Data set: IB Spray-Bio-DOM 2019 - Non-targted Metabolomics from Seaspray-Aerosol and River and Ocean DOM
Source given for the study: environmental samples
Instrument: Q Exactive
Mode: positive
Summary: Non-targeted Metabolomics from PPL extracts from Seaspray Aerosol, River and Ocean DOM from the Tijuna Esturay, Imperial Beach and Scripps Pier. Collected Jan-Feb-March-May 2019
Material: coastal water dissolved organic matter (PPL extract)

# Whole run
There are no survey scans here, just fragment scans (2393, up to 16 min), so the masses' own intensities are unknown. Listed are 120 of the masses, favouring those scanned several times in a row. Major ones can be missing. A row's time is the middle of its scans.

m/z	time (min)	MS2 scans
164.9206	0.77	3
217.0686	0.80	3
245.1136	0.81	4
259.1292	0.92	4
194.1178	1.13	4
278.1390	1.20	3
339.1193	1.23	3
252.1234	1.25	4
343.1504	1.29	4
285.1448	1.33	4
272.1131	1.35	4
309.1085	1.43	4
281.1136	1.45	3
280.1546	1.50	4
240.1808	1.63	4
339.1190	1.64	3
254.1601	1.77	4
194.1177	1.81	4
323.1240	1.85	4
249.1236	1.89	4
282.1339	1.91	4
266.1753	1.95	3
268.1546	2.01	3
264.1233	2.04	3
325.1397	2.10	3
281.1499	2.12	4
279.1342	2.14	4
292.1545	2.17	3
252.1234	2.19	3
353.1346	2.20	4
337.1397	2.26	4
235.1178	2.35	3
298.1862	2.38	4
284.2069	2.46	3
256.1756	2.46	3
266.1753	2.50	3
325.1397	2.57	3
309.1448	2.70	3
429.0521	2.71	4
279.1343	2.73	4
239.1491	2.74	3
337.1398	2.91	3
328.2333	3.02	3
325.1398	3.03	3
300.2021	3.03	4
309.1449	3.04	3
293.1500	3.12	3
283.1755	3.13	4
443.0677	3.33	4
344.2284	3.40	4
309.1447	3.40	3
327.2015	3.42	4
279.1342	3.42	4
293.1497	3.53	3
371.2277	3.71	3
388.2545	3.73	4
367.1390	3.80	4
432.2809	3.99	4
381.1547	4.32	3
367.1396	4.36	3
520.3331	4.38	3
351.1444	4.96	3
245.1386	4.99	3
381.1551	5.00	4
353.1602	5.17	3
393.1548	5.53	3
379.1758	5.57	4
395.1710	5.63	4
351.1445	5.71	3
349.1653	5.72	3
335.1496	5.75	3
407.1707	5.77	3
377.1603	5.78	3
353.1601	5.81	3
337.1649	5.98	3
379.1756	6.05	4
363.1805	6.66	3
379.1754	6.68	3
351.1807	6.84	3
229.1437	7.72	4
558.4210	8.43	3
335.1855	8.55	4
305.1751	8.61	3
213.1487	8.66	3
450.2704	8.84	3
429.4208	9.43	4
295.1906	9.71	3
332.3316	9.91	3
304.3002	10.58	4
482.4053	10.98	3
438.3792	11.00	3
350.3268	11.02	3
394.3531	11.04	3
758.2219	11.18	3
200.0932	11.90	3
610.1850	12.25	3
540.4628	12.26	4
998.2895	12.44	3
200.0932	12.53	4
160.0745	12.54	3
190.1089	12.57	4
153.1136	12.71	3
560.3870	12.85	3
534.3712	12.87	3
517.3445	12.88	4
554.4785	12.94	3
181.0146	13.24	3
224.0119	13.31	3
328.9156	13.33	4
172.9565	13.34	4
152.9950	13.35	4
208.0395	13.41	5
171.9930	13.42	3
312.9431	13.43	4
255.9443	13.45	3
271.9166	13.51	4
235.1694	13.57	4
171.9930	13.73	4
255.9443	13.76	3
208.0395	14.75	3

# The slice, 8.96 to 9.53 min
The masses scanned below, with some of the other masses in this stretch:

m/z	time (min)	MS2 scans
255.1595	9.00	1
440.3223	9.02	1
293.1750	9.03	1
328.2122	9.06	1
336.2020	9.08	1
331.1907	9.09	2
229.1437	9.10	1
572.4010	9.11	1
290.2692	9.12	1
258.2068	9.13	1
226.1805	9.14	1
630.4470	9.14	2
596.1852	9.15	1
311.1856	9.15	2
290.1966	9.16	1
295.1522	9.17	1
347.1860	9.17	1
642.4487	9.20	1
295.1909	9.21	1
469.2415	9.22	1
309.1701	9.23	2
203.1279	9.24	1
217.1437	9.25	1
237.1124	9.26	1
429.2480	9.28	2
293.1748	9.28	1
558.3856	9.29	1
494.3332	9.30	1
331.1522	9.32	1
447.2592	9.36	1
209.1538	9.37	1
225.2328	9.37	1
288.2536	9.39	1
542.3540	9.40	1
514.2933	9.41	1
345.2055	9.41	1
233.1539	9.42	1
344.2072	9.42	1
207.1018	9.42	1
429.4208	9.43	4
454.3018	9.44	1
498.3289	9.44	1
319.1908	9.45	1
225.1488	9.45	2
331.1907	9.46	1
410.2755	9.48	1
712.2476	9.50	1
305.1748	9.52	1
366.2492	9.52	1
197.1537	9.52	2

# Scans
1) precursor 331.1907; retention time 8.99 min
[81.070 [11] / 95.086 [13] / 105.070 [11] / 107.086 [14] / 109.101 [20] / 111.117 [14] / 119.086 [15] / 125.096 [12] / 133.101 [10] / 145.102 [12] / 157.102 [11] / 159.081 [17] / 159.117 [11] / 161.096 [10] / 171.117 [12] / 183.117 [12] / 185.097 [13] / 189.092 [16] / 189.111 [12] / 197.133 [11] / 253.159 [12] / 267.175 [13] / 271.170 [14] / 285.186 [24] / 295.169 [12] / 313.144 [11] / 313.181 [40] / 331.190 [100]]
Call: Composition C20H27O4+; not identified further. (p = 1.00).
Annotated peaks: 81.070 C6H9+ | 95.086 C7H11+ | 105.070 C8H9+ | 107.086 C8H11+ | 109.101 C8H13+ | 111.117 C8H15+ | 119.086 C9H11+ | 125.096 C8H13O+ | 133.101 C10H13+ | 145.102 C11H13+ | 157.102 C12H13+ | 159.081 C11H11O+ | 159.117 C12H15+ | 161.096 C11H13O+ | 171.117 C13H15+ | 183.117 C14H15+ | 185.097 C13H13O+ | 189.092 C12H13O2+ | 197.133 C15H17+ | 253.159 C18H21O+ | 267.175 C19H23O+ | 271.170 C18H23O2+ | 285.186 C19H25O2+ | 295.169 C20H23O2+ | 313.181 C20H25O3+ | 331.190 precursor

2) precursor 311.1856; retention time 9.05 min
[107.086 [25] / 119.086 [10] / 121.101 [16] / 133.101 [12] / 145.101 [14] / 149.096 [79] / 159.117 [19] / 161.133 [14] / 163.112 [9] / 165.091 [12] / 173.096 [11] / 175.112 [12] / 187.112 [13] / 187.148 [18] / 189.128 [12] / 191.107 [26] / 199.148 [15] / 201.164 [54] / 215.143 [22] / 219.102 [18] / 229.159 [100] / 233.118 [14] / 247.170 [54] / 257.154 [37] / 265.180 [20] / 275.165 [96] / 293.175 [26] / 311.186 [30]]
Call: Composition C17H27O5+; not identified further. (p = 1.00).
Annotated peaks: 107.086 C8H11+ | 119.086 C9H11+ | 121.101 C9H13+ | 133.101 C10H13+ | 145.101 C11H13+ | 149.096 C10H13O+ | 159.117 C12H15+ | 161.133 C12H17+ | 163.112 C11H15O+ | 165.091 C10H13O2+ | 175.112 C12H15O+ | 187.148 C14H19+ | 189.128 C13H17O+ | 191.107 C12H15O2+ | 199.148 C15H19+ | 201.164 C15H21+ | 215.143 C15H19O+ | 229.159 C16H21O+ | 233.118 C14H17O3+ | 247.170 C16H23O2+ | 257.154 C17H21O2+ | 265.180 C16H25O3+ | 275.165 C17H23O3+ | 293.175 C17H25O4+ | 311.186 precursor

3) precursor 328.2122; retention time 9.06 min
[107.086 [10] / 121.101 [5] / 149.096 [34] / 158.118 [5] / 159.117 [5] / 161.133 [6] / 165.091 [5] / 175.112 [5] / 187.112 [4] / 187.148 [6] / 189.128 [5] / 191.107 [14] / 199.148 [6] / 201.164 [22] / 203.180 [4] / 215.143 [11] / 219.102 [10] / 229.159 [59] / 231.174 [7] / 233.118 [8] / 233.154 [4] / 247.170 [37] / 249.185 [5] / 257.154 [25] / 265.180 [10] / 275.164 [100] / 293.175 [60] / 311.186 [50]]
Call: Composition C17H30NO5+; not identified further. (p = 1.00).
Annotated peaks: 107.086 C8H11+ | 121.101 C9H13+ | 149.096 C10H13O+ | 158.118 C8H16NO2+ | 159.117 C12H15+ | 161.133 C12H17+ | 165.091 C10H13O2+ | 175.112 C12H15O+ | 187.148 C14H19+ | 199.148 C15H19+ | 201.164 C15H21+ | 203.180 C15H23+ | 215.143 C15H19O+ | 229.159 C16H21O+ | 231.174 C16H23O+ | 233.118 C14H17O3+ | 233.154 C15H21O2+ | 247.170 C16H23O2+ | 249.185 C16H25O2+ | 257.154 C17H21O2+ | 265.180 C16H25O3+ | 275.164 C17H23O3+ | 293.175 C17H25O4+ | 311.186 C17H27O5+

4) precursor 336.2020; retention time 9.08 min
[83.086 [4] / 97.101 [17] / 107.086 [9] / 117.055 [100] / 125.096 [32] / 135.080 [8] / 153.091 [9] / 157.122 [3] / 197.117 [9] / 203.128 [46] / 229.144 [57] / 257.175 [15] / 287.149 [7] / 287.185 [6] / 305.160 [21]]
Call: Likely formula C15H26O7 ([M+NH4]+, ion C15H30NO7+). (p = 0.97).
Annotated peaks: 83.086 C6H11+ | 97.101 C7H13+ | 107.086 C8H11+ | 117.055 C5H9O3+ | 125.096 C8H13O+ | 135.080 C9H11O+ | 153.091 C9H13O2+ | 203.128 C10H19O4+ | 229.144 C12H21O4+ | 257.175 C14H25O4+ | 287.149 C14H23O6+ | 305.160 C14H25O7+

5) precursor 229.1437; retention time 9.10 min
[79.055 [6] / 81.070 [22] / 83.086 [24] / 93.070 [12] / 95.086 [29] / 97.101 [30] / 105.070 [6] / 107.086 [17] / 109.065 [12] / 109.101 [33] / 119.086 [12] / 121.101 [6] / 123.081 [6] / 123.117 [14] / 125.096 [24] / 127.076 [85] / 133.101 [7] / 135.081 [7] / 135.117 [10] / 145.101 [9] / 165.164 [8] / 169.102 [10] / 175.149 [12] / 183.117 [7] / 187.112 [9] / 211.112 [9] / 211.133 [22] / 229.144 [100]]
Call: Composition C12H21O4+; not identified further. (p = 1.00).
Annotated peaks: 79.055 C6H7+ | 81.070 C6H9+ | 83.086 C6H11+ | 93.070 C7H9+ | 95.086 C7H11+ | 97.101 C7H13+ | 105.070 C8H9+ | 107.086 C8H11+ | 109.065 C7H9O+ | 109.101 C8H13+ | 119.086 C9H11+ | 121.101 C9H13+ | 123.081 C8H11O+ | 123.117 C9H15+ | 125.096 C8H13O+ | 127.076 C7H11O2+ | 133.101 C10H13+ | 135.081 C9H11O+ | 135.117 C10H15+ | 145.101 C11H13+ | 211.133 C12H19O3+ | 229.144 precursor

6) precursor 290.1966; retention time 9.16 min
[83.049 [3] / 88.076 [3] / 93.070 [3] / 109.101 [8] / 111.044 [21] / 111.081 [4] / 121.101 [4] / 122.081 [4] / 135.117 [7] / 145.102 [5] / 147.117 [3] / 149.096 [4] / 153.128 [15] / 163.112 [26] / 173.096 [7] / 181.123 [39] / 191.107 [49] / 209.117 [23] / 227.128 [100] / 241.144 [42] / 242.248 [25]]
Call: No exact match. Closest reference: 4-Oxododecanedioic acid, O=C(O)CCCCCCCC(=O)CCC(=O)O ([M+NH4]+ 262.1649), shifted by +28.0313 (+C2H4). That gives C14H24O5 ([M+NH4]+). Treat the relationship as a lead only.
Annotated peaks: 83.049 C5H7O+ | 93.070 C7H9+ | 109.101 C8H13+ | 111.044 C6H7O2+ | 111.081 C7H11O+ | 121.101 C9H13+ | 135.117 C10H15+ | 145.102 C11H13+ | 147.117 C11H15+ | 149.096 C10H13O+ | 153.128 C10H17O+ | 163.112 C11H15O+ | 173.096 C12H13O+ | 181.123 C11H17O2+ | 191.107 C12H15O2+ | 209.117 C12H17O3+ | 227.128 C12H19O4+

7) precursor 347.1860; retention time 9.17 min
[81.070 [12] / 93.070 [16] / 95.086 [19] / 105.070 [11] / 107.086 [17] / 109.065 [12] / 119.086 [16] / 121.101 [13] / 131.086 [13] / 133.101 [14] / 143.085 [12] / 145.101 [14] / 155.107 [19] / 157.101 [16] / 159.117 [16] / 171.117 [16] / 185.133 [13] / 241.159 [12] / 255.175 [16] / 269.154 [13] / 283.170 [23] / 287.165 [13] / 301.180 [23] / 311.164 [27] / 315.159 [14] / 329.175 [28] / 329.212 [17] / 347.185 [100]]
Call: Composition C20H27O5+; not identified further. (p = 1.00).
Annotated peaks: 81.070 C6H9+ | 93.070 C7H9+ | 95.086 C7H11+ | 105.070 C8H9+ | 107.086 C8H11+ | 109.065 C7H9O+ | 119.086 C9H11+ | 121.101 C9H13+ | 131.086 C10H11+ | 133.101 C10H13+ | 143.085 C11H11+ | 145.101 C11H13+ | 155.107 C9H15O2+ | 157.101 C12H13+ | 159.117 C12H15+ | 171.117 C13H15+ | 185.133 C14H17+ | 241.159 C17H21O+ | 255.175 C18H23O+ | 269.154 C18H21O2+ | 283.170 C19H23O2+ | 287.165 C18H23O3+ | 301.180 C19H25O3+ | 311.164 C20H23O3+ | 315.159 C19H23O4+ | 329.175 C20H25O4+ | 347.185 precursor

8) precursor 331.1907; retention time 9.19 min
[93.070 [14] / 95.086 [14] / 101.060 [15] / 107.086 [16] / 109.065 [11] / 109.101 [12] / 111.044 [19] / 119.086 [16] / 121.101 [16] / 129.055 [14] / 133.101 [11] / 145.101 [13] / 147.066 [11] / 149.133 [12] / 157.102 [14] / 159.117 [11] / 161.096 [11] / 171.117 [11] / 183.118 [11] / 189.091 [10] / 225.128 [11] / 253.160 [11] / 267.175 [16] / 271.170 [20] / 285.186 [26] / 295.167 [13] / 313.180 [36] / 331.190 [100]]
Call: Composition C20H27O4+; not identified further. (p = 0.99).
Annotated peaks: 93.070 C7H9+ | 95.086 C7H11+ | 101.060 C5H9O2+ | 107.086 C8H11+ | 109.065 C7H9O+ | 109.101 C8H13+ | 111.044 C6H7O2+ | 119.086 C9H11+ | 121.101 C9H13+ | 129.055 C6H9O3+ | 133.101 C10H13+ | 145.101 C11H13+ | 147.066 C6H11O4+ | 149.133 C11H17+ | 157.102 C12H13+ | 159.117 C12H15+ | 161.096 C11H13O+ | 171.117 C13H15+ | 183.118 C14H15+ | 189.091 C12H13O2+ | 225.128 C16H17O+ | 267.175 C19H23O+ | 271.170 C18H23O2+ | 285.186 C19H25O2+ | 313.180 C20H25O3+ | 331.190 precursor

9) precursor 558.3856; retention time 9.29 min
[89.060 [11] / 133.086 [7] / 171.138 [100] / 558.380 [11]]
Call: [M+NH4]+ of C26H52O11, probably CCCCCCCC(=O)OCCOCCOCCOCCOCCOCCOCCOCCOCCO. (p = 0.73). Class: Fatty Acyls.
Candidates for C26H52O11 [M+NH4]+, with the chance of each: CCCCCCCC(=O)OCCOCCOCCOCCOCCOCCOCCOCCOCCO, p=0.73 | CCCCC(CC)C(=O)OCCOCCOCCOCCOCCOCCOCCOCCOCCO, p=0.05 | none of these, p=0.22
Annotated peaks: 89.060 C4H9O2+ | 133.086 C6H13O3+ | 171.138 C10H19O2+ | 558.380 precursor

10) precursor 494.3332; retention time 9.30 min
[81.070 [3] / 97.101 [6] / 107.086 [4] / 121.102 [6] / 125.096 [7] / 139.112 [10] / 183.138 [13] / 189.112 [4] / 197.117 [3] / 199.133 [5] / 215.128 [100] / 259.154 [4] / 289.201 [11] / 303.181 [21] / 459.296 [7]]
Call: Likely formula C24H44O9 ([M+NH4]+, ion C24H48NO9+). (p = 0.99).
Annotated peaks: 97.101 C7H13+ | 121.102 C9H13+ | 125.096 C8H13O+ | 139.112 C9H15O+ | 183.138 C11H19O2+ | 199.133 C11H19O3+ | 215.128 C11H19O4+ | 259.154 C13H23O5+ | 289.201 C15H29O5+ | 303.181 C15H27O6+ | 459.296 C24H43O8+

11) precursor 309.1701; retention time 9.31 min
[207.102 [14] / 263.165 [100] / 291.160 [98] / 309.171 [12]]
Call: Likely formula C17H24O5 ([M+H]+, ion C17H25O5+). (p = 0.94).
Annotated peaks: 207.102 C12H15O3+ | 263.165 C16H23O3+ | 291.160 C17H23O4+ | 309.171 precursor

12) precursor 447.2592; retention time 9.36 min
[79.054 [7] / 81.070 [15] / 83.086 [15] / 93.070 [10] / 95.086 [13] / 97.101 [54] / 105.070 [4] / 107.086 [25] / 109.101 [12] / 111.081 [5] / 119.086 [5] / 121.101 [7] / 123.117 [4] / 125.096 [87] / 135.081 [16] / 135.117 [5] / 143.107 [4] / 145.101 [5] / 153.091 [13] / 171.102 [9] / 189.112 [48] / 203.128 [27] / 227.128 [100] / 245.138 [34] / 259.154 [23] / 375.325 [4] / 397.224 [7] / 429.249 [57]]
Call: Likely formula C22H38O9 ([M+H]+, ion C22H39O9+). (p = 0.99).
Annotated peaks: 79.054 C6H7+ | 81.070 C6H9+ | 83.086 C6H11+ | 93.070 C7H9+ | 95.086 C7H11+ | 97.101 C7H13+ | 105.070 C8H9+ | 107.086 C8H11+ | 109.101 C8H13+ | 111.081 C7H11O+ | 119.086 C9H11+ | 121.101 C9H13+ | 123.117 C9H15+ | 125.096 C8H13O+ | 135.081 C9H11O+ | 135.117 C10H15+ | 143.107 C8H15O2+ | 145.101 C11H13+ | 153.091 C9H13O2+ | 171.102 C9H15O3+ | 189.112 C9H17O4+ | 203.128 C10H19O4+ | 227.128 C12H19O4+ | 245.138 C12H21O5+ | 259.154 C13H23O5+ | 429.249 C22H37O8+

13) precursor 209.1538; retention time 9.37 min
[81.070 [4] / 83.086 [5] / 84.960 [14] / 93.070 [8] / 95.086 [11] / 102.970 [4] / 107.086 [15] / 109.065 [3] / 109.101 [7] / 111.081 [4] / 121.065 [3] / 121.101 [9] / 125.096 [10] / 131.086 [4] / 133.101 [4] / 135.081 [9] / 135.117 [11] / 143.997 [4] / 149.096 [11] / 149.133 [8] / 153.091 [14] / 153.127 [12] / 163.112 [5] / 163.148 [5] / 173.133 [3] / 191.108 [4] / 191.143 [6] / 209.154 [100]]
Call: Composition C13H21O2+; not identified further. (p = 1.00).
Annotated peaks: 81.070 C6H9+ | 83.086 C6H11+ | 93.070 C7H9+ | 95.086 C7H11+ | 107.086 C8H11+ | 109.065 C7H9O+ | 109.101 C8H13+ | 111.081 C7H11O+ | 121.065 C8H9O+ | 121.101 C9H13+ | 125.096 C8H13O+ | 131.086 C10H11+ | 133.101 C10H13+ | 135.081 C9H11O+ | 135.117 C10H15+ | 149.096 C10H13O+ | 149.133 C11H17+ | 153.091 C9H13O2+ | 153.127 C10H17O+ | 163.112 C11H15O+ | 163.148 C12H19+ | 173.133 C13H17+ | 191.143 C13H19O+ | 209.154 precursor

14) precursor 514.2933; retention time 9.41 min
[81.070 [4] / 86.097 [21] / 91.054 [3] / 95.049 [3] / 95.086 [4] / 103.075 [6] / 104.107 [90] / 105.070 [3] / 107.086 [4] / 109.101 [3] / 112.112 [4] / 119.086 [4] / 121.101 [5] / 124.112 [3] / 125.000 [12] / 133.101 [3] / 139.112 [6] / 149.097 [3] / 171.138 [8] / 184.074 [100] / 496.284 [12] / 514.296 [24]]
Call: Lipid: LPC 18:5 (C26H44NO7P, [M+H]+). The chain is known only by its carbons and double bonds.
Annotated peaks: 81.070 C6H9+ | 86.097 C5H12N+ | 95.086 C7H11+ | 103.075 C5H11O2+ | 104.107 C5H14NO+ | 121.101 C9H13+ | 125.000 C2H6O4P+ | 139.112 C9H15O+ | 171.138 C10H19O2+ | 184.074 C5H15NO4P+ | 496.284 C26H43NO6P+ | 514.296 precursor

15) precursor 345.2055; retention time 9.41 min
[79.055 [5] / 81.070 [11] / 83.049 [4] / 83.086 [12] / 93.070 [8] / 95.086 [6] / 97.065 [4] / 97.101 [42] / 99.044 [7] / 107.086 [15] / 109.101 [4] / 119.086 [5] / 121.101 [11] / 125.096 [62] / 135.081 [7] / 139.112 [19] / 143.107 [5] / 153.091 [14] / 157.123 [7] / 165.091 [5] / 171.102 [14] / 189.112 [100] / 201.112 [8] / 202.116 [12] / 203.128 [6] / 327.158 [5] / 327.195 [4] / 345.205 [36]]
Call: Ranked ion formulas (unconfirmed): C21H29O4+, score 0.87. The first would be C21H28O4 as [M+H]+. Under C21H29O4+: assigned product ions: 327.195 C21H27O3+, 203.128 C10H19O4+, 201.112 C10H17O4+, 189.112 C9H17O4+, 171.102 C9H15O3+, 165.091 C10H13O2+, 157.123 C9H17O2+, 153.091 C9H13O2+, 143.107 C8H15O2+, 139.112 C9H15O+, 135.081 C9H11O+, 125.096 C8H13O+, 121.101 C9H13+, 119.086 C9H11+, 109.101 C8H13+, 107.086 C8H11+, 99.044 C5H7O2+, 97.101 C7H13+, 95.086 C7H11+, 93.070 C7H9+, 83.086 C6H11+, 81.070 C6H9+, 79.055 C6H7+. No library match.

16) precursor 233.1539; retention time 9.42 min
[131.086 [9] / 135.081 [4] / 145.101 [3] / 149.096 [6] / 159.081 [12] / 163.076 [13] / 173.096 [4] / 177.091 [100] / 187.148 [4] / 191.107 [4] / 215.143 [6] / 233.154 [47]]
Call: Composition C15H21O2+; not identified further. (p = 1.00).
Annotated peaks: 131.086 C10H11+ | 149.096 C10H13O+ | 159.081 C11H11O+ | 163.076 C10H11O2+ | 177.091 C11H13O2+ | 215.143 C15H19O+ | 233.154 precursor

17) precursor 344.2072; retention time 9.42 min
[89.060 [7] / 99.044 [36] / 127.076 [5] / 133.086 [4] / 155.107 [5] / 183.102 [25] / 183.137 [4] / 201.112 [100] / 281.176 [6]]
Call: Composition C17H30NO6+; not identified further. (p = 0.95).
Annotated peaks: 89.060 C4H9O2+ | 99.044 C5H7O2+ | 127.076 C7H11O2+ | 133.086 C6H13O3+ | 155.107 C9H15O2+ | 183.102 C10H15O3+ | 183.137 C11H19O2+ | 201.112 C10H17O4+

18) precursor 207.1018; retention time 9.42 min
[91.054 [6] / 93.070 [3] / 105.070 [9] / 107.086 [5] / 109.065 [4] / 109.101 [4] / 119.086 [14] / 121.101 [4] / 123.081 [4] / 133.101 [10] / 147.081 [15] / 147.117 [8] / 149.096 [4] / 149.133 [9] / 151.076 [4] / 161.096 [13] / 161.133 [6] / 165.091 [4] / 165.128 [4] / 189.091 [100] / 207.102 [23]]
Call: Composition C12H15O3+; not identified further. (p = 0.99).
Annotated peaks: 91.054 C7H7+ | 105.070 C8H9+ | 107.086 C8H11+ | 109.065 C7H9O+ | 109.101 C8H13+ | 119.086 C9H11+ | 121.101 C9H13+ | 123.081 C8H11O+ | 133.101 C10H13+ | 147.081 C10H11O+ | 149.096 C10H13O+ | 161.096 C11H13O+ | 165.091 C10H13O2+ | 189.091 C12H13O2+ | 207.102 precursor

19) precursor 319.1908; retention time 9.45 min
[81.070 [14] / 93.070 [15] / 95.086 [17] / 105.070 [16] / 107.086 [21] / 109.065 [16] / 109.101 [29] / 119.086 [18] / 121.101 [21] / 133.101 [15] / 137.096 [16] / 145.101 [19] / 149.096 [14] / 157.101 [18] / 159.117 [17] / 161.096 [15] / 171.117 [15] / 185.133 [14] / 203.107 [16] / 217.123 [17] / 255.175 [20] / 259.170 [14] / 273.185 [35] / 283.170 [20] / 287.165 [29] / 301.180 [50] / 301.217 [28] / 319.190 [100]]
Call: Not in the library, but it fragments like parthenolide (C=C1C(=O)OC2C1CCC(C)=CCCC1(C)OC21) offset by +70.0419 = +C4H6O. Likely C19H26O4, observed as [M+H]+. The scaffold is a hypothesis.
Annotated peaks: 81.070 C6H9+ | 93.070 C7H9+ | 95.086 C7H11+ | 105.070 C8H9+ | 107.086 C8H11+ | 109.065 C7H9O+ | 109.101 C8H13+ | 119.086 C9H11+ | 121.101 C9H13+ | 133.101 C10H13+ | 137.096 C9H13O+ | 145.101 C11H13+ | 149.096 C10H13O+ | 157.101 C12H13+ | 159.117 C12H15+ | 161.096 C11H13O+ | 171.117 C13H15+ | 185.133 C14H17+ | 203.107 C13H15O2+ | 217.123 C14H17O2+ | 255.175 C18H23O+ | 259.170 C17H23O2+ | 273.185 C18H25O2+ | 283.170 C19H23O2+ | 301.180 C19H25O3+ | 319.190 precursor

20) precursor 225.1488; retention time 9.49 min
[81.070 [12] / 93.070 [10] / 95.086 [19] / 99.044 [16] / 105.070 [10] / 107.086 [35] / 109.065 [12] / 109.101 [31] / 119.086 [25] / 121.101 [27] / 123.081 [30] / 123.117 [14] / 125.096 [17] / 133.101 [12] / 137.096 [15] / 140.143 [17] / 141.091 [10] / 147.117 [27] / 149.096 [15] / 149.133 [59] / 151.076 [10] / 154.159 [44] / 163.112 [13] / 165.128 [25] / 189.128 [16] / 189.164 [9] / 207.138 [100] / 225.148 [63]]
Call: Likely formula C13H20O3 ([M+H]+, ion C13H21O3+). (p = 0.91).
Annotated peaks: 81.070 C6H9+ | 93.070 C7H9+ | 95.086 C7H11+ | 99.044 C5H7O2+ | 105.070 C8H9+ | 107.086 C8H11+ | 109.065 C7H9O+ | 109.101 C8H13+ | 119.086 C9H11+ | 121.101 C9H13+ | 123.081 C8H11O+ | 123.117 C9H15+ | 125.096 C8H13O+ | 133.101 C10H13+ | 137.096 C9H13O+ | 141.091 C8H13O2+ | 147.117 C11H15+ | 149.096 C10H13O+ | 149.133 C11H17+ | 151.076 C9H11O2+ | 163.112 C11H15O+ | 165.128 C11H17O+ | 189.128 C13H17O+ | 207.138 C13H19O2+ | 225.148 precursor

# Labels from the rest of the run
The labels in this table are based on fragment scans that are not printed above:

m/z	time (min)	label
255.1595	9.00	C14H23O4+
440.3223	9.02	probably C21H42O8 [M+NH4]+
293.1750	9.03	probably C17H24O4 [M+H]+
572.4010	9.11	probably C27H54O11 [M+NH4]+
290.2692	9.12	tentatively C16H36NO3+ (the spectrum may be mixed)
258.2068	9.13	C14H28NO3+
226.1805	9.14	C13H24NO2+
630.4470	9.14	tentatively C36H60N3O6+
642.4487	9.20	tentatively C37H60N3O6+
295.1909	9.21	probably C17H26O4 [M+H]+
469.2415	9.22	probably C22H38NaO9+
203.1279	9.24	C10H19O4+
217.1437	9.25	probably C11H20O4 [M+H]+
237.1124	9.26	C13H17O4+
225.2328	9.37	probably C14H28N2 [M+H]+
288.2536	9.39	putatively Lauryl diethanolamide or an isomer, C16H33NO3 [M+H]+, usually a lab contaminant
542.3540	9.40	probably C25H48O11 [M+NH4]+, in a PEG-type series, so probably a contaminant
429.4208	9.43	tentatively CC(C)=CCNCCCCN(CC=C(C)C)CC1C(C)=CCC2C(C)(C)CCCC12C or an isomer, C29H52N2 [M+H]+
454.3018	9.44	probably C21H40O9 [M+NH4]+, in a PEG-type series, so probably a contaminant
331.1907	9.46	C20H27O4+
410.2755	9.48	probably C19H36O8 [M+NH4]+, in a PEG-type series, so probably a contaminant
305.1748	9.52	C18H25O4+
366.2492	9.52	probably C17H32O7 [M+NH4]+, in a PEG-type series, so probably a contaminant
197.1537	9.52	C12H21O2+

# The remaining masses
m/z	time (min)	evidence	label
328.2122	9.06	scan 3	C17H30NO5+
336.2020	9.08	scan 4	probably C15H26O7 [M+NH4]+
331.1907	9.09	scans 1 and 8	C20H27O4+
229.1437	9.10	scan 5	C12H21O4+
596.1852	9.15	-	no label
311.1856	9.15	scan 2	C17H27O5+
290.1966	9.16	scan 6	probably C14H24O5 [M+NH4]+
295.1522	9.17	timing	probably [M+Na]+ of the molecule that gives 290.1966 (C14H24O5)
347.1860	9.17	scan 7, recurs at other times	C20H27O5+ (perhaps background, or a peak's tail)
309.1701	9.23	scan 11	probably C17H24O5 [M+H]+
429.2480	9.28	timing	probably [M+H-H2O]+ of the molecule that gives 447.2592 (C22H38O9)
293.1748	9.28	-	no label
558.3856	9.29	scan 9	likely CCCCCCCC(=O)OCCOCCOCCOCCOCCOCCOCCOCCOCCO, C26H52O11 [M+NH4]+, usually a lab contaminant
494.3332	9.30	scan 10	probably C24H44O9 [M+NH4]+
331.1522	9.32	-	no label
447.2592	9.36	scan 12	probably C22H38O9 [M+H]+
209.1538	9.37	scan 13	C13H21O2+
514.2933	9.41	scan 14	LPC 18:5, C26H44NO7P [M+H]+
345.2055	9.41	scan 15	no label
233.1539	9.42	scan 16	C15H21O2+
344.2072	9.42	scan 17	C17H30NO6+
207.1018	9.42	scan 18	C12H15O3+
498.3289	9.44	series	likely an ethoxylated polymer, in a series with steps of C2H4O
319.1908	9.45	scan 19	probably C19H26O4 [M+H]+
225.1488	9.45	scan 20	probably C13H20O3 [M+H]+
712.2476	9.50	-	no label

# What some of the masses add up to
- At 9.16 min, 2 masses probably come from one molecule, C14H24O5: 290.1966 [M+NH4]+ and 295.1522 [M+Na]+.
- At 9.36 min, 2 masses probably come from one molecule, C22H38O9: 447.2592 [M+H]+ and 429.2480 [M+H-H2O]+.